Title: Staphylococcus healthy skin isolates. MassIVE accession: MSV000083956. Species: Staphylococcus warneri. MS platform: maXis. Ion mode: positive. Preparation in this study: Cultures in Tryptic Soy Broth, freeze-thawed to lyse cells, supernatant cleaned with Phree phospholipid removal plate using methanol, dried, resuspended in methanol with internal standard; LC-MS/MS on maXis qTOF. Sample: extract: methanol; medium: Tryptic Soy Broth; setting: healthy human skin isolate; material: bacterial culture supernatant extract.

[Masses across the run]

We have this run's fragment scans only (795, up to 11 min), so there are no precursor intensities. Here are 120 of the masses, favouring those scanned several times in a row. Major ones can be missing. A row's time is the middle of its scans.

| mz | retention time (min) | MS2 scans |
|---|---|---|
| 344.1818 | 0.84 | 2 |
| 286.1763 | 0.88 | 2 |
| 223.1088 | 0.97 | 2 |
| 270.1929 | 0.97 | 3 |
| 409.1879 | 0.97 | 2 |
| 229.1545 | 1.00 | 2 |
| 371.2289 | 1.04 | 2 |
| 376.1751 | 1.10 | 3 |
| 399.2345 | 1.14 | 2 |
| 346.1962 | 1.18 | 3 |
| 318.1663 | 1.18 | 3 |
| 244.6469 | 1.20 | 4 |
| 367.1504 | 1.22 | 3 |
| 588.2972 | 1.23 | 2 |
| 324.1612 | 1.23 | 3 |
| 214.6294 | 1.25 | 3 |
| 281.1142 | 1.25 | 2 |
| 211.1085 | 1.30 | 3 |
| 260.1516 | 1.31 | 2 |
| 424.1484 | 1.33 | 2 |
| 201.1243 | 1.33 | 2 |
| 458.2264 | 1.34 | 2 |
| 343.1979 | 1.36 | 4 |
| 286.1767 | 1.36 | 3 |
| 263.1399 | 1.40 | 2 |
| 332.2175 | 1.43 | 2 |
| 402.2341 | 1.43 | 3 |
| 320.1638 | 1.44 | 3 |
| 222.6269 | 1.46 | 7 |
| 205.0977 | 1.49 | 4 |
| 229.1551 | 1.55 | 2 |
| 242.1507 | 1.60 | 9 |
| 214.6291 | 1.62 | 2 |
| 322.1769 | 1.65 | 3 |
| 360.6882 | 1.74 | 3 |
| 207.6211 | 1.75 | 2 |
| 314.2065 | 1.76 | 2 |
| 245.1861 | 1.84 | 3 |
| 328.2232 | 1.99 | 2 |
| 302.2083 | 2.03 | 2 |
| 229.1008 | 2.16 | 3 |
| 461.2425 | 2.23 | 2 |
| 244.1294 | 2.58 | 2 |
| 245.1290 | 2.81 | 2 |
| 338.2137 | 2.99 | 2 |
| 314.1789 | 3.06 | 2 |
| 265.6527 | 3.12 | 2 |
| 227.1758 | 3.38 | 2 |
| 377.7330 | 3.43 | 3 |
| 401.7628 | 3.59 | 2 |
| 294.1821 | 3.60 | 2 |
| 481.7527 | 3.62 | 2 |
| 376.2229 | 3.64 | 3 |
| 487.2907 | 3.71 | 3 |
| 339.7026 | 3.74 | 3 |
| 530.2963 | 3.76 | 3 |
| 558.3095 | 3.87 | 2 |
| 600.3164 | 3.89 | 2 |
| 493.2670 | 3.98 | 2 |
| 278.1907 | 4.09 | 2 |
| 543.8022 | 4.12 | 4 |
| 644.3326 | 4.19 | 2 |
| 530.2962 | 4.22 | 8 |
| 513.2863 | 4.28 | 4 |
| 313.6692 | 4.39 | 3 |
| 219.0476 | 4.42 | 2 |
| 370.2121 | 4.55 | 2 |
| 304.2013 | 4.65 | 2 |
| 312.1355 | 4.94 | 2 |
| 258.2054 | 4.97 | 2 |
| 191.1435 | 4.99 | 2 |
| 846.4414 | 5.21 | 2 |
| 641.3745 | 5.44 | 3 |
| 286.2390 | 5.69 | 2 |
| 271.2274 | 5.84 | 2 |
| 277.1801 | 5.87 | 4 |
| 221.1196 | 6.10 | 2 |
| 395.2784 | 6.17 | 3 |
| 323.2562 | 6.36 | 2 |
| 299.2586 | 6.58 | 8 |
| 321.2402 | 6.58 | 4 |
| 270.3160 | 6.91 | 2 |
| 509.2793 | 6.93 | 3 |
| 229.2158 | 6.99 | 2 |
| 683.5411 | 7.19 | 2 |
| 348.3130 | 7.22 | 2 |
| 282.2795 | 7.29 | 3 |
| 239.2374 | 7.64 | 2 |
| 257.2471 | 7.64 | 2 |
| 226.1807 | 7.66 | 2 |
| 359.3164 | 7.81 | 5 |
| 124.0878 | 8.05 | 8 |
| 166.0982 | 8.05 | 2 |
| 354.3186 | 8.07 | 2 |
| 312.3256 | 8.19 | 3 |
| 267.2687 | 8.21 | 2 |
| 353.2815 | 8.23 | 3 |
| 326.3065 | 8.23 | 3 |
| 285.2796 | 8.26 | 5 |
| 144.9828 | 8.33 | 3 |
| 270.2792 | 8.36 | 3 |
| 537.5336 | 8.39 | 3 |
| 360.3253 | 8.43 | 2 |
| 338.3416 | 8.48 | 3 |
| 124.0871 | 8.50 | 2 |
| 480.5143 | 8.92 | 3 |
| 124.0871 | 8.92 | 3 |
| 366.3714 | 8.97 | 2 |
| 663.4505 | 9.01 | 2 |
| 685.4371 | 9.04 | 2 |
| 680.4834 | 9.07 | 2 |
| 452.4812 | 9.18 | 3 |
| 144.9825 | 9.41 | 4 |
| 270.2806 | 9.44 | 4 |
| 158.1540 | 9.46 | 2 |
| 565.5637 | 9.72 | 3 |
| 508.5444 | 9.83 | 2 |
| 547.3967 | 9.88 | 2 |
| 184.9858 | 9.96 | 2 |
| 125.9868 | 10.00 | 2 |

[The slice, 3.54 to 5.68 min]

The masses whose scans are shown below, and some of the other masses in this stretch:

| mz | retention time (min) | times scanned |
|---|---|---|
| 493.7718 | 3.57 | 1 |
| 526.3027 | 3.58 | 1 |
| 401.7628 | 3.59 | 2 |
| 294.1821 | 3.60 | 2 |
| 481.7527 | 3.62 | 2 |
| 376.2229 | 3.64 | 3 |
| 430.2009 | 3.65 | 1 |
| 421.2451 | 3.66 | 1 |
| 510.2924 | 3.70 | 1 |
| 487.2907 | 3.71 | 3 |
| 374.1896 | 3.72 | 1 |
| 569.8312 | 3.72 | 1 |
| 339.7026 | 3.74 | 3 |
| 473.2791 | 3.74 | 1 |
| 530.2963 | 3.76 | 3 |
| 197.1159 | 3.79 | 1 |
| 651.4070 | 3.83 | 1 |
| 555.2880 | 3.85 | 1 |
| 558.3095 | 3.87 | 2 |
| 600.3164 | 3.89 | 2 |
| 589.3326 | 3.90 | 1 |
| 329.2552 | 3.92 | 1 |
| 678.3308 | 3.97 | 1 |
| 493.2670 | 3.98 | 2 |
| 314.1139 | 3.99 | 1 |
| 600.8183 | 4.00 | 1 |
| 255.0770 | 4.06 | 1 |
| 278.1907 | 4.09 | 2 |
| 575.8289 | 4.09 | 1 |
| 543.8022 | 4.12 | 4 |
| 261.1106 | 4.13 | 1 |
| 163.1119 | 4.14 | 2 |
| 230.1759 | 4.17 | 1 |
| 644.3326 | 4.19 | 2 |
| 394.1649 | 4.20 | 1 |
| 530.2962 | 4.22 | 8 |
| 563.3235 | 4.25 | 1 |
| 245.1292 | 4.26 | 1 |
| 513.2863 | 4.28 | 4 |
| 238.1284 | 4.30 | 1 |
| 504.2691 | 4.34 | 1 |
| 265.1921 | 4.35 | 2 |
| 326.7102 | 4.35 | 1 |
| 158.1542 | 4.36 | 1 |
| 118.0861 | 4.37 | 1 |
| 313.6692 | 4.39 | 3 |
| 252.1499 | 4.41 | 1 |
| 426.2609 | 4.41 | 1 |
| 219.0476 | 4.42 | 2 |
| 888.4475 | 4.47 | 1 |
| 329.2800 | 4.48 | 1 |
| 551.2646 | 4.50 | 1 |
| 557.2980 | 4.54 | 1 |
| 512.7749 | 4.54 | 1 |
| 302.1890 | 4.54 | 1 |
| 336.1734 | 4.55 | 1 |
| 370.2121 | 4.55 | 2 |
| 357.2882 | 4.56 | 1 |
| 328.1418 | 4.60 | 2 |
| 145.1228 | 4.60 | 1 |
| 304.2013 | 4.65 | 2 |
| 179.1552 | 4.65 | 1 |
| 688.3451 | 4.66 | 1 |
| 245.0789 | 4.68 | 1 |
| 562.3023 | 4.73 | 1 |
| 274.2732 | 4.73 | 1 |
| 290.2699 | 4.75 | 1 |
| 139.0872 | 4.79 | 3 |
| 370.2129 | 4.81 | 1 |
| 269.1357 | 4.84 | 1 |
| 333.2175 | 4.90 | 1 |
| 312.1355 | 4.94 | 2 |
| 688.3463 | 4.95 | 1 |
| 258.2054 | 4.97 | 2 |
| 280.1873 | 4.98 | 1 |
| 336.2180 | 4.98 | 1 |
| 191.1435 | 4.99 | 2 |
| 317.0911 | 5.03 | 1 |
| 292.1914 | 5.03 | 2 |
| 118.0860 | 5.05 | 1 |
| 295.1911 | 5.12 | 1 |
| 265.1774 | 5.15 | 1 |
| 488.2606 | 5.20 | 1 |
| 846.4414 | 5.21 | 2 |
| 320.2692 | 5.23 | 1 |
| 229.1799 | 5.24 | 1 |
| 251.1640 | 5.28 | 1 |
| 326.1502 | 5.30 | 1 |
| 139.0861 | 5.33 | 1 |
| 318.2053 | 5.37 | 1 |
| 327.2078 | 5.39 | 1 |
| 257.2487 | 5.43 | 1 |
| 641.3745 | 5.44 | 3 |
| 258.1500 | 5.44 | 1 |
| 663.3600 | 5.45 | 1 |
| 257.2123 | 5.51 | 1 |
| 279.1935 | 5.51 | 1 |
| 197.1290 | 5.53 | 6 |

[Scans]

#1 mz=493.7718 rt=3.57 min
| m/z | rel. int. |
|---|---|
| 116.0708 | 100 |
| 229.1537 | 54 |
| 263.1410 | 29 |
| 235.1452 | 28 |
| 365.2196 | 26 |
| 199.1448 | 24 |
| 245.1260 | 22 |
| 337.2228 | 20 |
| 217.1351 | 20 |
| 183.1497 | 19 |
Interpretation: Low-mass fragments fit 116.0708 C5H10NO2+.

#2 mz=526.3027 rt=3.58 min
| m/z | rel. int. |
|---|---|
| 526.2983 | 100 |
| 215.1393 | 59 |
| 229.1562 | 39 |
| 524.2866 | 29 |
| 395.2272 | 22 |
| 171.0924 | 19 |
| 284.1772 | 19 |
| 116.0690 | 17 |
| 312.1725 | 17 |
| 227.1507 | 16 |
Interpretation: Low-mass fragments fit 116.0690 C5H10NO2+.

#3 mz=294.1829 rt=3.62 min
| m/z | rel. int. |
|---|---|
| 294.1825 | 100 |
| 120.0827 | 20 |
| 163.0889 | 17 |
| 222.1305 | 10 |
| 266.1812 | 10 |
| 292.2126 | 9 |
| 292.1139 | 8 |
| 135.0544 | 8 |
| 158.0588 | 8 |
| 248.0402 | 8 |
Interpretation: Tentative composition C15H24N3O3+. A better scan would help confirm this.

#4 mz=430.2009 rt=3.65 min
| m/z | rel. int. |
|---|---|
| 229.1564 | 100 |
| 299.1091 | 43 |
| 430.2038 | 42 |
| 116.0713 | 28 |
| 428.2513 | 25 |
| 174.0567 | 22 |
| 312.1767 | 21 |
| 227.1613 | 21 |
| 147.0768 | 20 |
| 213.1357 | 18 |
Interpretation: Low-mass fragments fit 116.0713 C5H10NO2+.

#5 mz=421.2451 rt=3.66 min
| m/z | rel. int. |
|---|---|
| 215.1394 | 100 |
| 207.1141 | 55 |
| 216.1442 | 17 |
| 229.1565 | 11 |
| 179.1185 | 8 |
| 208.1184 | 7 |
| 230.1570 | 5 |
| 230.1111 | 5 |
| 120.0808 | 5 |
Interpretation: Likely formula C21H32N4O5 ([M+H]+, ion C21H33N4O5+). Estimated probability 0.76. Class: Carboxylic acids and derivatives. A better scan would help confirm this.
Peaks:
  m/z 120.0808 C8H10N+
  m/z 179.1185 C10H15N2O+
  m/z 215.1394 C10H19N2O3+
  m/z 230.1111 C9H16N3O4+

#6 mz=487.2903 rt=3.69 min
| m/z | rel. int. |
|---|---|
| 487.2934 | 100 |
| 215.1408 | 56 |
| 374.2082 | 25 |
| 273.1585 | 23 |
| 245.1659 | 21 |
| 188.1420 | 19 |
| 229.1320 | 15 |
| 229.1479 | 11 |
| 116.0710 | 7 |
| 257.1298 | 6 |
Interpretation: Tentative composition C26H39N4O5+. Estimated probability 0.75.
Peaks:
  m/z 116.0710 C5H10NO2+
  m/z 188.1420 C13H18N+
  m/z 229.1320 C14H17N2O+
  m/z 245.1659 C15H21N2O+
  m/z 487.2934 C26H39N4O5+ precursor

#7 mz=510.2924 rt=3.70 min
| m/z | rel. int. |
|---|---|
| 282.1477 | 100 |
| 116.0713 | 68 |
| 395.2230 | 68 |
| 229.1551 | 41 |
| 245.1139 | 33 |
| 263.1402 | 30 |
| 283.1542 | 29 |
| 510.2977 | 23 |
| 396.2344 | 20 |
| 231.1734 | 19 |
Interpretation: Low-mass fragments fit 116.0713 C5H10NO2+.

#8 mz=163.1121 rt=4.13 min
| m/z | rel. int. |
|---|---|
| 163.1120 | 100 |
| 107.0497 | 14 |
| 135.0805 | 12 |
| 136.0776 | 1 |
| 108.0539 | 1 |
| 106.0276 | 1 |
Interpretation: Ion formula C11H15O+; adduct and structure open. Estimated probability 0.99.
Peaks:
  m/z 107.0497 C7H7O+
  m/z 135.0805 C9H11O+
  m/z 163.1120 C11H15O+ precursor

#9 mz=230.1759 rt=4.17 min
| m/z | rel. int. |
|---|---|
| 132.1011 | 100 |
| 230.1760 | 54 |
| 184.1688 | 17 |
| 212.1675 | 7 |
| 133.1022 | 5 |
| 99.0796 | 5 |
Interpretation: Likely formula C12H23NO3 ([M+H]+, ion C12H24NO3+). Estimated probability 0.95. Class: Carboxylic acids and derivatives.
Peaks:
  m/z 99.0796 C6H11O+
  m/z 132.1011 C6H14NO2+
  m/z 184.1688 C11H22NO+
  m/z 230.1760 C12H24NO3+ precursor

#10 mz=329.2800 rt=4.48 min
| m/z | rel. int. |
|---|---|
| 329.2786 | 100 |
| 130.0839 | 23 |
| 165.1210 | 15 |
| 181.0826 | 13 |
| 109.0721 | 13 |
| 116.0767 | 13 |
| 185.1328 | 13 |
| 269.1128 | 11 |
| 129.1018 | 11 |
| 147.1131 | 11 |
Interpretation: Tentative composition C18H37N2O3+. A better scan would help confirm this.

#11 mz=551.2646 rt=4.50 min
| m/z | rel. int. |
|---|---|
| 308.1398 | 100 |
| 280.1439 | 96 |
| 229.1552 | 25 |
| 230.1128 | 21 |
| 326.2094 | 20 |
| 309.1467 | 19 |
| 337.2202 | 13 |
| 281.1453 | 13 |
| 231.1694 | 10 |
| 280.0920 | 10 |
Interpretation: Likely formula C28H34N6O6 ([M+H]+, ion C28H35N6O6+). Estimated probability 0.87. Class: Carboxylic acids and derivatives. A better scan would help confirm this.
Peaks:
  m/z 229.1552 C11H21N2O3+
  m/z 230.1128 C9H16N3O4+
  m/z 231.1694 C11H23N2O3+
  m/z 280.0920 C12H14N3O5+
  m/z 280.1439 C17H18N3O+

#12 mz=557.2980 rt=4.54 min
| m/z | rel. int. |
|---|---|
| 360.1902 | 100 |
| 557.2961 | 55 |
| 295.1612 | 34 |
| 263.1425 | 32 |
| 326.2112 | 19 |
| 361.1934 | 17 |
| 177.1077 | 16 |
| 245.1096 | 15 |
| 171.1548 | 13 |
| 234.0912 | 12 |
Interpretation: Tentative composition C29H41N4O7+. A better scan would help confirm this. Estimated probability 0.73.
Peaks:
  m/z 234.0912 C16H12NO+
  m/z 263.1425 C19H19O+
  m/z 295.1612 C10H23N4O6+
  m/z 326.2112 C21H28NO2+
  m/z 360.1902 C19H26N3O4+
  m/z 557.2961 C29H41N4O7+ precursor

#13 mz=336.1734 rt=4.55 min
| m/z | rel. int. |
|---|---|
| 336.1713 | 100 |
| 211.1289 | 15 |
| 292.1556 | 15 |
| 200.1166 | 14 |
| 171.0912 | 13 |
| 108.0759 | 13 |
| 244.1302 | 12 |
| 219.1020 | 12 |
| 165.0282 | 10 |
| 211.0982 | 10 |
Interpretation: Tentatively Dansylcadaverine, CN(C)c1cccc2c(S(=O)(=O)NCCCCCN)cccc12 (C17H25N3O2S, [M+H]+). Estimated probability 0.56.
Peaks:
  m/z 171.0912 C11H11N2+
  m/z 200.1166 C12H14N3+
  m/z 244.1302 C15H18NO2+
  m/z 336.1713 C17H26N3O2S+ precursor
Structure candidates for C17H25N3O2S [M+H]+, most likely first:
  56% Dansylcadaverine, CN(C)c1cccc2c(S(=O)(=O)NCCCCCN)cccc12
  44% not listed

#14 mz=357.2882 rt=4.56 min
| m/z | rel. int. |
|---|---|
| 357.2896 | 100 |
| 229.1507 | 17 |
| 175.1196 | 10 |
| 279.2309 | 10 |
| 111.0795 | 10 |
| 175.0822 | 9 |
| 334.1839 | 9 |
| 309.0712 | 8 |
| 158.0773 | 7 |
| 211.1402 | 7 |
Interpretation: Tentative composition C18H37N4O3+. A better scan would help confirm this.

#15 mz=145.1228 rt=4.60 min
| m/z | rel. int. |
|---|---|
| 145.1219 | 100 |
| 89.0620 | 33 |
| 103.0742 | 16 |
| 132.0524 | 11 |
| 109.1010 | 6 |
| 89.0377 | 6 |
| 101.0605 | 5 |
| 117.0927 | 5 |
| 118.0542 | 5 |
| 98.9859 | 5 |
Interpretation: Ion formula C8H17O2+; adduct and structure open. A better scan would help confirm this.

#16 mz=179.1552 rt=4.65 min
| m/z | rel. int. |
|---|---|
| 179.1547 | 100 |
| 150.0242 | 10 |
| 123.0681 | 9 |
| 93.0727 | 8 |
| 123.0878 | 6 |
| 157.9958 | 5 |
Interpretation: Tentative composition C11H19N2+. A better scan would help confirm this.

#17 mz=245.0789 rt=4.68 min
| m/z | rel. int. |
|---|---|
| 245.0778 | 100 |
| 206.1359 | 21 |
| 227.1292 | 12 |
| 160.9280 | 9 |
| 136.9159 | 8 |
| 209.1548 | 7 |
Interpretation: Tentative composition C12H14NaO4+. This ion alone may not settle the call.

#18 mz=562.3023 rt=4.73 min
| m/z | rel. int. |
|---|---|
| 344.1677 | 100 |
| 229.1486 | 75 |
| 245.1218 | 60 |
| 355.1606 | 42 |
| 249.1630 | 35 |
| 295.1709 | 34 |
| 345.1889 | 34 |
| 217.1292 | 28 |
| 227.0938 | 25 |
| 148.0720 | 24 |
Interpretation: Ranked ion formulas (unconfirmed): C27H48NO9S+, score 0.12.

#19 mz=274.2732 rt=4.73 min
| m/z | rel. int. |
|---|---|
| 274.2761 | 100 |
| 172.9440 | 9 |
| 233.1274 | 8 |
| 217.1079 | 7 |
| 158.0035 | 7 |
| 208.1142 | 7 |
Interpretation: Tentative composition C16H36NO2+.

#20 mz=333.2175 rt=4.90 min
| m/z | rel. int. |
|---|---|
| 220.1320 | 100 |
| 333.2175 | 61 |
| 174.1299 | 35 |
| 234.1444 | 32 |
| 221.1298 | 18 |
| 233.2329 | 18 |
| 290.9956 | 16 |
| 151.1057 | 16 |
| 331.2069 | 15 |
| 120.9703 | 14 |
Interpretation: Ion formula C19H29N2O3+; adduct and structure open. A better scan would help confirm this.

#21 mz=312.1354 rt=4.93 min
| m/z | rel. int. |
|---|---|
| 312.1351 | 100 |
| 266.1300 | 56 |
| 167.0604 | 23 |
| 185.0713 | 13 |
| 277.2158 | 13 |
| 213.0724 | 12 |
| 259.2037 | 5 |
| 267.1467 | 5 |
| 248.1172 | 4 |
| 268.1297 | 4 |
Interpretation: Likely formula C17H17N3O3 ([M+H]+, ion C17H18N3O3+). A better scan would help confirm this. Estimated probability 0.86.
Peaks:
  m/z 167.0604 C11H7N2+
  m/z 185.0713 C11H9N2O+
  m/z 248.1172 C16H14N3+
  m/z 266.1300 C16H16N3O+
  m/z 312.1351 C17H18N3O3+ precursor
Structure candidates for C17H17N3O3 [M+H]+, most likely first:
  7% CC(C)C(NC(=O)c1nccc2c1[nH]c1ccccc12)C(=O)O (in silico)
  4% CC(C)C(NC(=O)c1cc2c(cn1)[nH]c1ccccc12)C(=O)O
  89% not listed

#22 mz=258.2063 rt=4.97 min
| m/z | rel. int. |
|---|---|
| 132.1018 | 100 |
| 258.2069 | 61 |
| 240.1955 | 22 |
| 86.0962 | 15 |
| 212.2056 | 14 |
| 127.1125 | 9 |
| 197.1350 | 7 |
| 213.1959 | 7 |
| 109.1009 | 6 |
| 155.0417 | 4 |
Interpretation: Likely formula C14H27NO3 ([M+H]+, ion C14H28NO3+). Estimated probability 0.79. Class: Carboxylic acids and derivatives. A better scan would help confirm this.
Peaks:
  m/z 86.0962 C5H12N+
  m/z 109.1009 C8H13+
  m/z 127.1125 C8H15O+
  m/z 132.1018 C6H14NO2+
  m/z 240.1955 C14H26NO2+
  m/z 258.2069 C14H28NO3+ precursor

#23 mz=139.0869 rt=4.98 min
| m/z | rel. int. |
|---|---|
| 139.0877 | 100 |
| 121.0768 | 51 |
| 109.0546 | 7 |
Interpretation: Likely formula C7H10N2O ([M+H]+, ion C7H11N2O+). A better scan would help confirm this. Estimated probability 0.86.
Peaks:
  m/z 121.0768 C7H9N2+
  m/z 139.0877 C7H11N2O+ precursor
Structure candidates for C7H10N2O [M+H]+, most likely first:
  27% 2-(3-methylpyrazin-2-yl)ethanol, Cc1nccnc1CCO
  19% 2-(6-methylpyrazin-2-yl)ethanol, Cc1cncc(CCO)n1
  4% 2-(5-methylpyrazin-2-yl)ethanol, Cc1cnc(CCO)cn1
  3% 3-(2-methyl-1H-imidazol-5-yl)prop-2-en-1-ol, Cc1ncc(C=CCO)[nH]1
  47% not listed

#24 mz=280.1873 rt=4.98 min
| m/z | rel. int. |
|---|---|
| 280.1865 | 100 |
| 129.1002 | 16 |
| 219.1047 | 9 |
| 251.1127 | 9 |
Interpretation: Appears at about the same time as scan 22, and the two masses fit one molecule, C14H27NO3, as [M+H]+ there and [M+Na]+ here. So this ion is probably C14H27NNaO3+.

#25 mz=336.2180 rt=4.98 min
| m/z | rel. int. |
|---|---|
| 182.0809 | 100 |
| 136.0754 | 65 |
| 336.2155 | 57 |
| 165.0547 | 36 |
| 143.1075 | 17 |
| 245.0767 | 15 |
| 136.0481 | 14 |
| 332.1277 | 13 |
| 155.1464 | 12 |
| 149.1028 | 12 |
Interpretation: Likely formula C19H29NO4 ([M+H]+, ion C19H30NO4+). Estimated probability 0.96. Class: Carboxylic acids and derivatives.
Peaks:
  m/z 136.0754 C8H10NO+
  m/z 143.1075 C8H15O2+
  m/z 165.0547 C9H9O3+
  m/z 182.0809 C9H12NO3+
  m/z 336.2155 C19H30NO4+ precursor
Structure candidates for C19H29NO4 [M+H]+, most likely first:
  31% C10:0 N-Acyl Tyrosine, CCCCCCCCCC(=O)NC(Cc1ccc(O)cc1)C(=O)O
  69% not listed

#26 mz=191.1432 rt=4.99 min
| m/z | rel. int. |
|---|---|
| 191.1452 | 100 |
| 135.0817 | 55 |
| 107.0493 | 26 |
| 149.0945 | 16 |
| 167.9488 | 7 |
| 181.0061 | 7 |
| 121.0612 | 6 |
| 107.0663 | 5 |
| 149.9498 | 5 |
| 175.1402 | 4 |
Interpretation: Ion formula C13H19O+; adduct and structure open. Estimated probability 1.00.
Peaks:
  m/z 107.0493 C7H7O+
  m/z 135.0817 C9H11O+
  m/z 149.0945 C10H13O+

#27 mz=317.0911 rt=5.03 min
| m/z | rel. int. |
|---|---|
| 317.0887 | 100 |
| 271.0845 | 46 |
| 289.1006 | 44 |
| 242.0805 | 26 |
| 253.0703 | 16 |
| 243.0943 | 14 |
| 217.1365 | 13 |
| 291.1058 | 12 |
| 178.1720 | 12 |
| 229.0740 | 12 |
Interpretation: Ion formula C19H13N2O3+; adduct and structure open. A better scan would help confirm this.

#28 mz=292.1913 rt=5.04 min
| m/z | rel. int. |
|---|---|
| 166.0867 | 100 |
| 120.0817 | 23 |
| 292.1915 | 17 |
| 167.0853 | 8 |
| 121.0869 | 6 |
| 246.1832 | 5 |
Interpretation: Tentatively Phe-C8:0, CCCCCCCC(=O)NC(Cc1ccccc1)C(=O)O (C17H25NO3, [M+H]+). Estimated probability 0.54. Class: Carboxylic acids and derivatives.
Peaks:
  m/z 120.0817 C8H10N+
  m/z 166.0867 C9H12NO2+
  m/z 246.1832 C16H24NO+
  m/z 292.1915 C17H26NO3+ precursor
Structure candidates for C17H25NO3 [M+H]+, most likely first:
  54% Phe-C8:0, CCCCCCCC(=O)NC(Cc1ccccc1)C(=O)O
  46% not listed

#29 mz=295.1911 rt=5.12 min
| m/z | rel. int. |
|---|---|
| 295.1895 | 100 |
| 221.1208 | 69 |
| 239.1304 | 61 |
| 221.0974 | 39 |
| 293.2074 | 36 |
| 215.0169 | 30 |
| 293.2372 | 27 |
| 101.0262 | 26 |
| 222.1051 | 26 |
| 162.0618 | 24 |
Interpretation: Tentative composition C17H27O4+. A better scan would help confirm this. Much of the strong signal is not assigned to this ion.

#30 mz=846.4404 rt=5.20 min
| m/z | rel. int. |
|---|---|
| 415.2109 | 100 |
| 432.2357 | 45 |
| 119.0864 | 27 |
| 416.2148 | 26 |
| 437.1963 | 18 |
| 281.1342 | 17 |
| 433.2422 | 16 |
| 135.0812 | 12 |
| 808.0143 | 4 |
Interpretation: Tentative composition C48H64NO12+. This ion alone may not settle the call. Estimated probability 0.60.
Peaks:
  m/z 119.0864 C9H11+
  m/z 135.0812 C9H11O+
  m/z 281.1342 C22H17+
  m/z 415.2109 C24H31O6+
  m/z 433.2422 C21H37O9+

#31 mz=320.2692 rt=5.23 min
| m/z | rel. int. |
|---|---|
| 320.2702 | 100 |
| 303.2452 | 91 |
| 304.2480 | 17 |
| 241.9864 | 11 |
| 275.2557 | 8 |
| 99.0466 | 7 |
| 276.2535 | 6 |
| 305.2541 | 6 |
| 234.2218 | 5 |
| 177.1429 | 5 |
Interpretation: Likely formula C19H33N3O ([M+H]+, ion C19H34N3O+). Estimated probability 0.92.
Peaks:
  m/z 234.2218 C16H28N+
  m/z 303.2452 C19H31N2O+
  m/z 320.2702 C19H34N3O+ precursor
Structure candidates for C19H33N3O [M+H]+, most likely first:
  23% CC(C)CC(CCN(C(C)C)C(C)C)(C(N)=O)c1ccccn1
  6% 3-tetradecylpyrazine-2-carboxamide, CCCCCCCCCCCCCCc1nccnc1C(N)=O
  71% not listed

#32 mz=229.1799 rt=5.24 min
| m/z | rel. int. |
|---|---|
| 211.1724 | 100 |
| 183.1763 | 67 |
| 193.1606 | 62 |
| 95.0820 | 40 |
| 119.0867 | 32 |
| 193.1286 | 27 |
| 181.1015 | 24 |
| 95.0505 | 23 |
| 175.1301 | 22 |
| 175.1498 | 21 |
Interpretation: Tentative composition C13H25O3+.

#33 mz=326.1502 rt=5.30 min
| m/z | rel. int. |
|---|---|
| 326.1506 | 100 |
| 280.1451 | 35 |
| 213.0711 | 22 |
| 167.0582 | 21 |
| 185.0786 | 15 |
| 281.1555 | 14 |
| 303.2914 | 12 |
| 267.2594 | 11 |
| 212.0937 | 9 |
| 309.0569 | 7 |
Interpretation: Likely formula C18H19N3O3 ([M+H]+, ion C18H20N3O3+). A better scan would help confirm this. Estimated probability 0.78.
Peaks:
  m/z 213.0711 C17H9+
  m/z 280.1451 C17H18N3O+
  m/z 326.1506 C18H20N3O3+ precursor

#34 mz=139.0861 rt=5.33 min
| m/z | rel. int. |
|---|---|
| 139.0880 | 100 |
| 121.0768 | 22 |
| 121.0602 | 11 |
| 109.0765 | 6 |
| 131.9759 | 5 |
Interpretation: Likely formula C7H10N2O ([M+H]+, ion C7H11N2O+). Estimated probability 0.90.
Peaks:
  m/z 109.0765 C6H9N2+
  m/z 121.0768 C7H9N2+
  m/z 139.0880 C7H11N2O+ precursor
Structure candidates for C7H10N2O [M+H]+, most likely first:
  22% [2-(1H-imidazol-2-yl)cyclopropyl]methanol, OCC1CC1c1ncc[nH]1
  10% [2-(methylamino)-3-pyridinyl]methanol, CNc1ncccc1CO
  9% (5-ethenyl-1-methylimidazol-2-yl)methanol, C=Cc1cnc(CO)n1C
  59% not listed

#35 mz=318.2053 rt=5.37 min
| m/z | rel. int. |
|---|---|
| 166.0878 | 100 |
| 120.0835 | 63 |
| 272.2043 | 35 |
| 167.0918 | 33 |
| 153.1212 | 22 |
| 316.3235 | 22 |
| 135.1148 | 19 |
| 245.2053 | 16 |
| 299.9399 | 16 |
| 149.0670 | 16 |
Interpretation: Ion formula C19H28NO3+; adduct and structure open.

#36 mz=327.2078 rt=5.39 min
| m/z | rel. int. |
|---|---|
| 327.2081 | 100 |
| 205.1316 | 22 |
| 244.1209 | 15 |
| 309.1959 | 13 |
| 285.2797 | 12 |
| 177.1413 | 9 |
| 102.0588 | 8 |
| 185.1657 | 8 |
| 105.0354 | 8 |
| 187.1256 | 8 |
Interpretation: Losses from the precursor: H2O to 309.1959. Ranked ion formulas (unconfirmed): C17H31N2O2S+, score 0.18.

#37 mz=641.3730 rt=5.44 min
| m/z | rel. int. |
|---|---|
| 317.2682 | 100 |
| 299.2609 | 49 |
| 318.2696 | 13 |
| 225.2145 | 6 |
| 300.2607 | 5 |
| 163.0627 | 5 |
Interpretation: Likely formula C30H56O14 ([M+H]+, ion C30H57O14+). Estimated probability 0.93. Class: Glycerolipids.
Peaks:
  m/z 299.2609 C18H35O3+
  m/z 317.2682 C18H37O4+

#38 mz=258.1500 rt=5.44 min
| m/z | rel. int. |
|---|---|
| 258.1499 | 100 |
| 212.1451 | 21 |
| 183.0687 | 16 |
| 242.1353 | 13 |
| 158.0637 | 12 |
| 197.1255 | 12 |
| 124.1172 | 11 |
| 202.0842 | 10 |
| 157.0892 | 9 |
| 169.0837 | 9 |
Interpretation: Tentative composition C16H20NO2+. A better scan would help confirm this.

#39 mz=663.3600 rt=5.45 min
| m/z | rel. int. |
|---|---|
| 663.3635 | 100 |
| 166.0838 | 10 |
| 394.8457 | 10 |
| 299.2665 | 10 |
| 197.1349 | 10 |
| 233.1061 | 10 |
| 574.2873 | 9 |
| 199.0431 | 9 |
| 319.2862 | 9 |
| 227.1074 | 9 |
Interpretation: Appears at about the same time as scan 37, and the two masses fit one molecule, C30H56O14, as [M+H]+ there and [M+Na]+ here. So this ion is probably C30H56NaO14+.
Peaks:
  m/z 199.0431 C5H11O8+
  m/z 227.1074 C15H15O2+
  m/z 319.2862 C18H39O4+

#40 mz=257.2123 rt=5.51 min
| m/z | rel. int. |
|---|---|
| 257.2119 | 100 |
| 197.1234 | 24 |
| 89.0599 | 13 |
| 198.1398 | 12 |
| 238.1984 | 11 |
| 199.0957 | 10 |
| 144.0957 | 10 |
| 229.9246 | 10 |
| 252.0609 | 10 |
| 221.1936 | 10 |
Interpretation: Tentative composition C15H29O3+. A better scan would help confirm this.

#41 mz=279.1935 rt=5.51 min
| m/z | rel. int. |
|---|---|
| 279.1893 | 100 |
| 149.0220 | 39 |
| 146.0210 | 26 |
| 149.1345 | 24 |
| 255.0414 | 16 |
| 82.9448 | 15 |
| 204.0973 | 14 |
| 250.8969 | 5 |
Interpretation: Tentative composition C15H28NaO3+. This ion alone may not settle the call.

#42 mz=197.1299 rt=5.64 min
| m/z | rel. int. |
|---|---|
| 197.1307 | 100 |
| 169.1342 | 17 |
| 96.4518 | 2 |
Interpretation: Likely formula C10H16N2O2 ([M+H]+, ion C10H17N2O2+). A better scan would help confirm this. Estimated probability 0.72.
Peaks:
  m/z 169.1342 C9H17N2O+

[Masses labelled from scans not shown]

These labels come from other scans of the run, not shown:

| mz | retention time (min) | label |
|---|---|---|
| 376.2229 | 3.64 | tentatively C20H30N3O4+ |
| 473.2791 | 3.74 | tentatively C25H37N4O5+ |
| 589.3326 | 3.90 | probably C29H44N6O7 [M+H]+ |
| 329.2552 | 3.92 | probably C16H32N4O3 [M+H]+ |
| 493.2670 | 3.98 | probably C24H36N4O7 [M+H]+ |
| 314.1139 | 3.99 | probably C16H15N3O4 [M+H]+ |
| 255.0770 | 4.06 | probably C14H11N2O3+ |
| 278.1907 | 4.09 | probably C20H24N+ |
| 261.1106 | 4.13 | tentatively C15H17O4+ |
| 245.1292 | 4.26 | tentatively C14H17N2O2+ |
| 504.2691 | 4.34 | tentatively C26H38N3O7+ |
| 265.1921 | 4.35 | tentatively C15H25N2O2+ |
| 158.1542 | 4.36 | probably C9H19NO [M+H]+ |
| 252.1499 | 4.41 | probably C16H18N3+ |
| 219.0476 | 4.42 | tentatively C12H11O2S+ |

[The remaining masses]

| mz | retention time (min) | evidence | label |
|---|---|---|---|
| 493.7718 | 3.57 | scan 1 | not assigned |
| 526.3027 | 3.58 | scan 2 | not assigned |
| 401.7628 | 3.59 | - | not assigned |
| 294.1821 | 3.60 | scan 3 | tentatively C15H24N3O3+ |
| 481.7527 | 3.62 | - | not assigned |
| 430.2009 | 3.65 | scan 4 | not assigned |
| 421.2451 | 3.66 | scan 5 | probably C21H32N4O5 [M+H]+ |
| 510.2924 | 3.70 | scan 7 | not assigned |
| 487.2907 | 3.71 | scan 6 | tentatively C26H39N4O5+ |
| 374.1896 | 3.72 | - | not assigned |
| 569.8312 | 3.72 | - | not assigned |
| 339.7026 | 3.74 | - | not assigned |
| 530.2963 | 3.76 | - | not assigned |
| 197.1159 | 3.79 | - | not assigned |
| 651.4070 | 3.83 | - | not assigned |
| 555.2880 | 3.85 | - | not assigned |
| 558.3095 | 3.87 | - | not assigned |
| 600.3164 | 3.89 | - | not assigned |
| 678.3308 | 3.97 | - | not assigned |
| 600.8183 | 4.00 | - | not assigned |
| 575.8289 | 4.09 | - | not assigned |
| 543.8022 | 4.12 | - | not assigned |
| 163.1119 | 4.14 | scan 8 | C11H15O+ |
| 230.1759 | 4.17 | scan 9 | probably C12H23NO3 [M+H]+ |
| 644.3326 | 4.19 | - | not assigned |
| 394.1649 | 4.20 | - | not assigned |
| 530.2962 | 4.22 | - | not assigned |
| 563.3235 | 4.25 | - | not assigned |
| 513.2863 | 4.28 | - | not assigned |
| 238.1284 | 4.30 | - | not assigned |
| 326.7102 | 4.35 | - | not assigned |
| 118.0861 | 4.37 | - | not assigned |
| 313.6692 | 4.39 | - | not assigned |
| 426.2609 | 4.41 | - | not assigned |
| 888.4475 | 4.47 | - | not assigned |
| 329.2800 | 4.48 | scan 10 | tentatively C18H37N2O3+ |
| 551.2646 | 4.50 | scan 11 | probably C28H34N6O6 [M+H]+ |
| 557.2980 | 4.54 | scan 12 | tentatively C29H41N4O7+ |
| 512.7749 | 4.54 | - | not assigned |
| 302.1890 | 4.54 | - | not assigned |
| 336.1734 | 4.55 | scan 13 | tentatively Dansylcadaverine, C17H25N3O2S [M+H]+ |
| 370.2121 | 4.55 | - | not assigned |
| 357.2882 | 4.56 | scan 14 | tentatively C18H37N4O3+ |
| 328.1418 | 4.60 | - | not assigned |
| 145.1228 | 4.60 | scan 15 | probably C8H17O2+ |
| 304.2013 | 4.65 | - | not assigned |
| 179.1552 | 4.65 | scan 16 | tentatively C11H19N2+ |
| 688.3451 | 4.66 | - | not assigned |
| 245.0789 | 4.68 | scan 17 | tentatively C12H14NaO4+ |
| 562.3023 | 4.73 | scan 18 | not assigned |
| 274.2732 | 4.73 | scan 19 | tentatively C16H36NO2+ |
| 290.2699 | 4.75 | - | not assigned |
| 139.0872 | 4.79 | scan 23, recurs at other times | probably C7H10N2O [M+H]+ (perhaps background, or a peak's tail) |
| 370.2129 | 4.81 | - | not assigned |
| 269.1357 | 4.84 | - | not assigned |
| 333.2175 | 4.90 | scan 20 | probably C19H29N2O3+ |
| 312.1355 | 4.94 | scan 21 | probably C17H17N3O3 [M+H]+ |
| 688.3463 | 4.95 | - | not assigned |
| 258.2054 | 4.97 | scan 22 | probably C14H27NO3 [M+H]+ |
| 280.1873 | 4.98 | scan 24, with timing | probably [M+Na]+ of the molecule that gives 258.2054 (C14H27NO3) |
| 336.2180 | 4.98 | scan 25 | probably C19H29NO4 [M+H]+ |
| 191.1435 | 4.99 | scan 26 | C13H19O+ |
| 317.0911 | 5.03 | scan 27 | probably C19H13N2O3+ |
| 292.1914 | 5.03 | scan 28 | tentatively Phe-C8:0, C17H25NO3 [M+H]+ |
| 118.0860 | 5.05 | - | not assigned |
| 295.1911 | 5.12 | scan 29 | tentatively C17H27O4+ (the spectrum may be mixed) |
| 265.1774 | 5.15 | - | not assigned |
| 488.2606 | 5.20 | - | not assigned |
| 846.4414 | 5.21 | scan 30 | tentatively C48H64NO12+ |
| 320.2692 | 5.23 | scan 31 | probably C19H33N3O [M+H]+ |
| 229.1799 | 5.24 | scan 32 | tentatively C13H25O3+ |
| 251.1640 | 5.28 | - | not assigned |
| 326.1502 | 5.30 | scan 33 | probably C18H19N3O3 [M+H]+ |
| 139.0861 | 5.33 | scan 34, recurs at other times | probably C7H10N2O [M+H]+ (perhaps background, or a peak's tail) |
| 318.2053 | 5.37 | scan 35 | probably C19H28NO3+ |
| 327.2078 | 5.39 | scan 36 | not assigned |
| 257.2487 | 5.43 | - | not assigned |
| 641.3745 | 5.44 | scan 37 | probably C30H56O14 [M+H]+ |
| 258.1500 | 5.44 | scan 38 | tentatively C16H20NO2+ |
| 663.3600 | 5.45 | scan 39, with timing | probably [M+Na]+ of the molecule that gives 641.3745 (C30H56O14) |
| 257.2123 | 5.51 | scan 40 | tentatively C15H29O3+ |
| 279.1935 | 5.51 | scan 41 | tentatively C15H28NaO3+ |
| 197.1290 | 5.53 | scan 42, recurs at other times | probably C10H16N2O2 [M+H]+ (perhaps background, or a peak's tail) |

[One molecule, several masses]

- At 4.97 min, 2 masses probably come from one molecule, C14H27NO3: 258.2054 [M+H]+ and 280.1873 [M+Na]+.
- At 5.44 min, 2 masses probably come from one molecule, C30H56O14: 641.3745 [M+H]+ and 663.3600 [M+Na]+.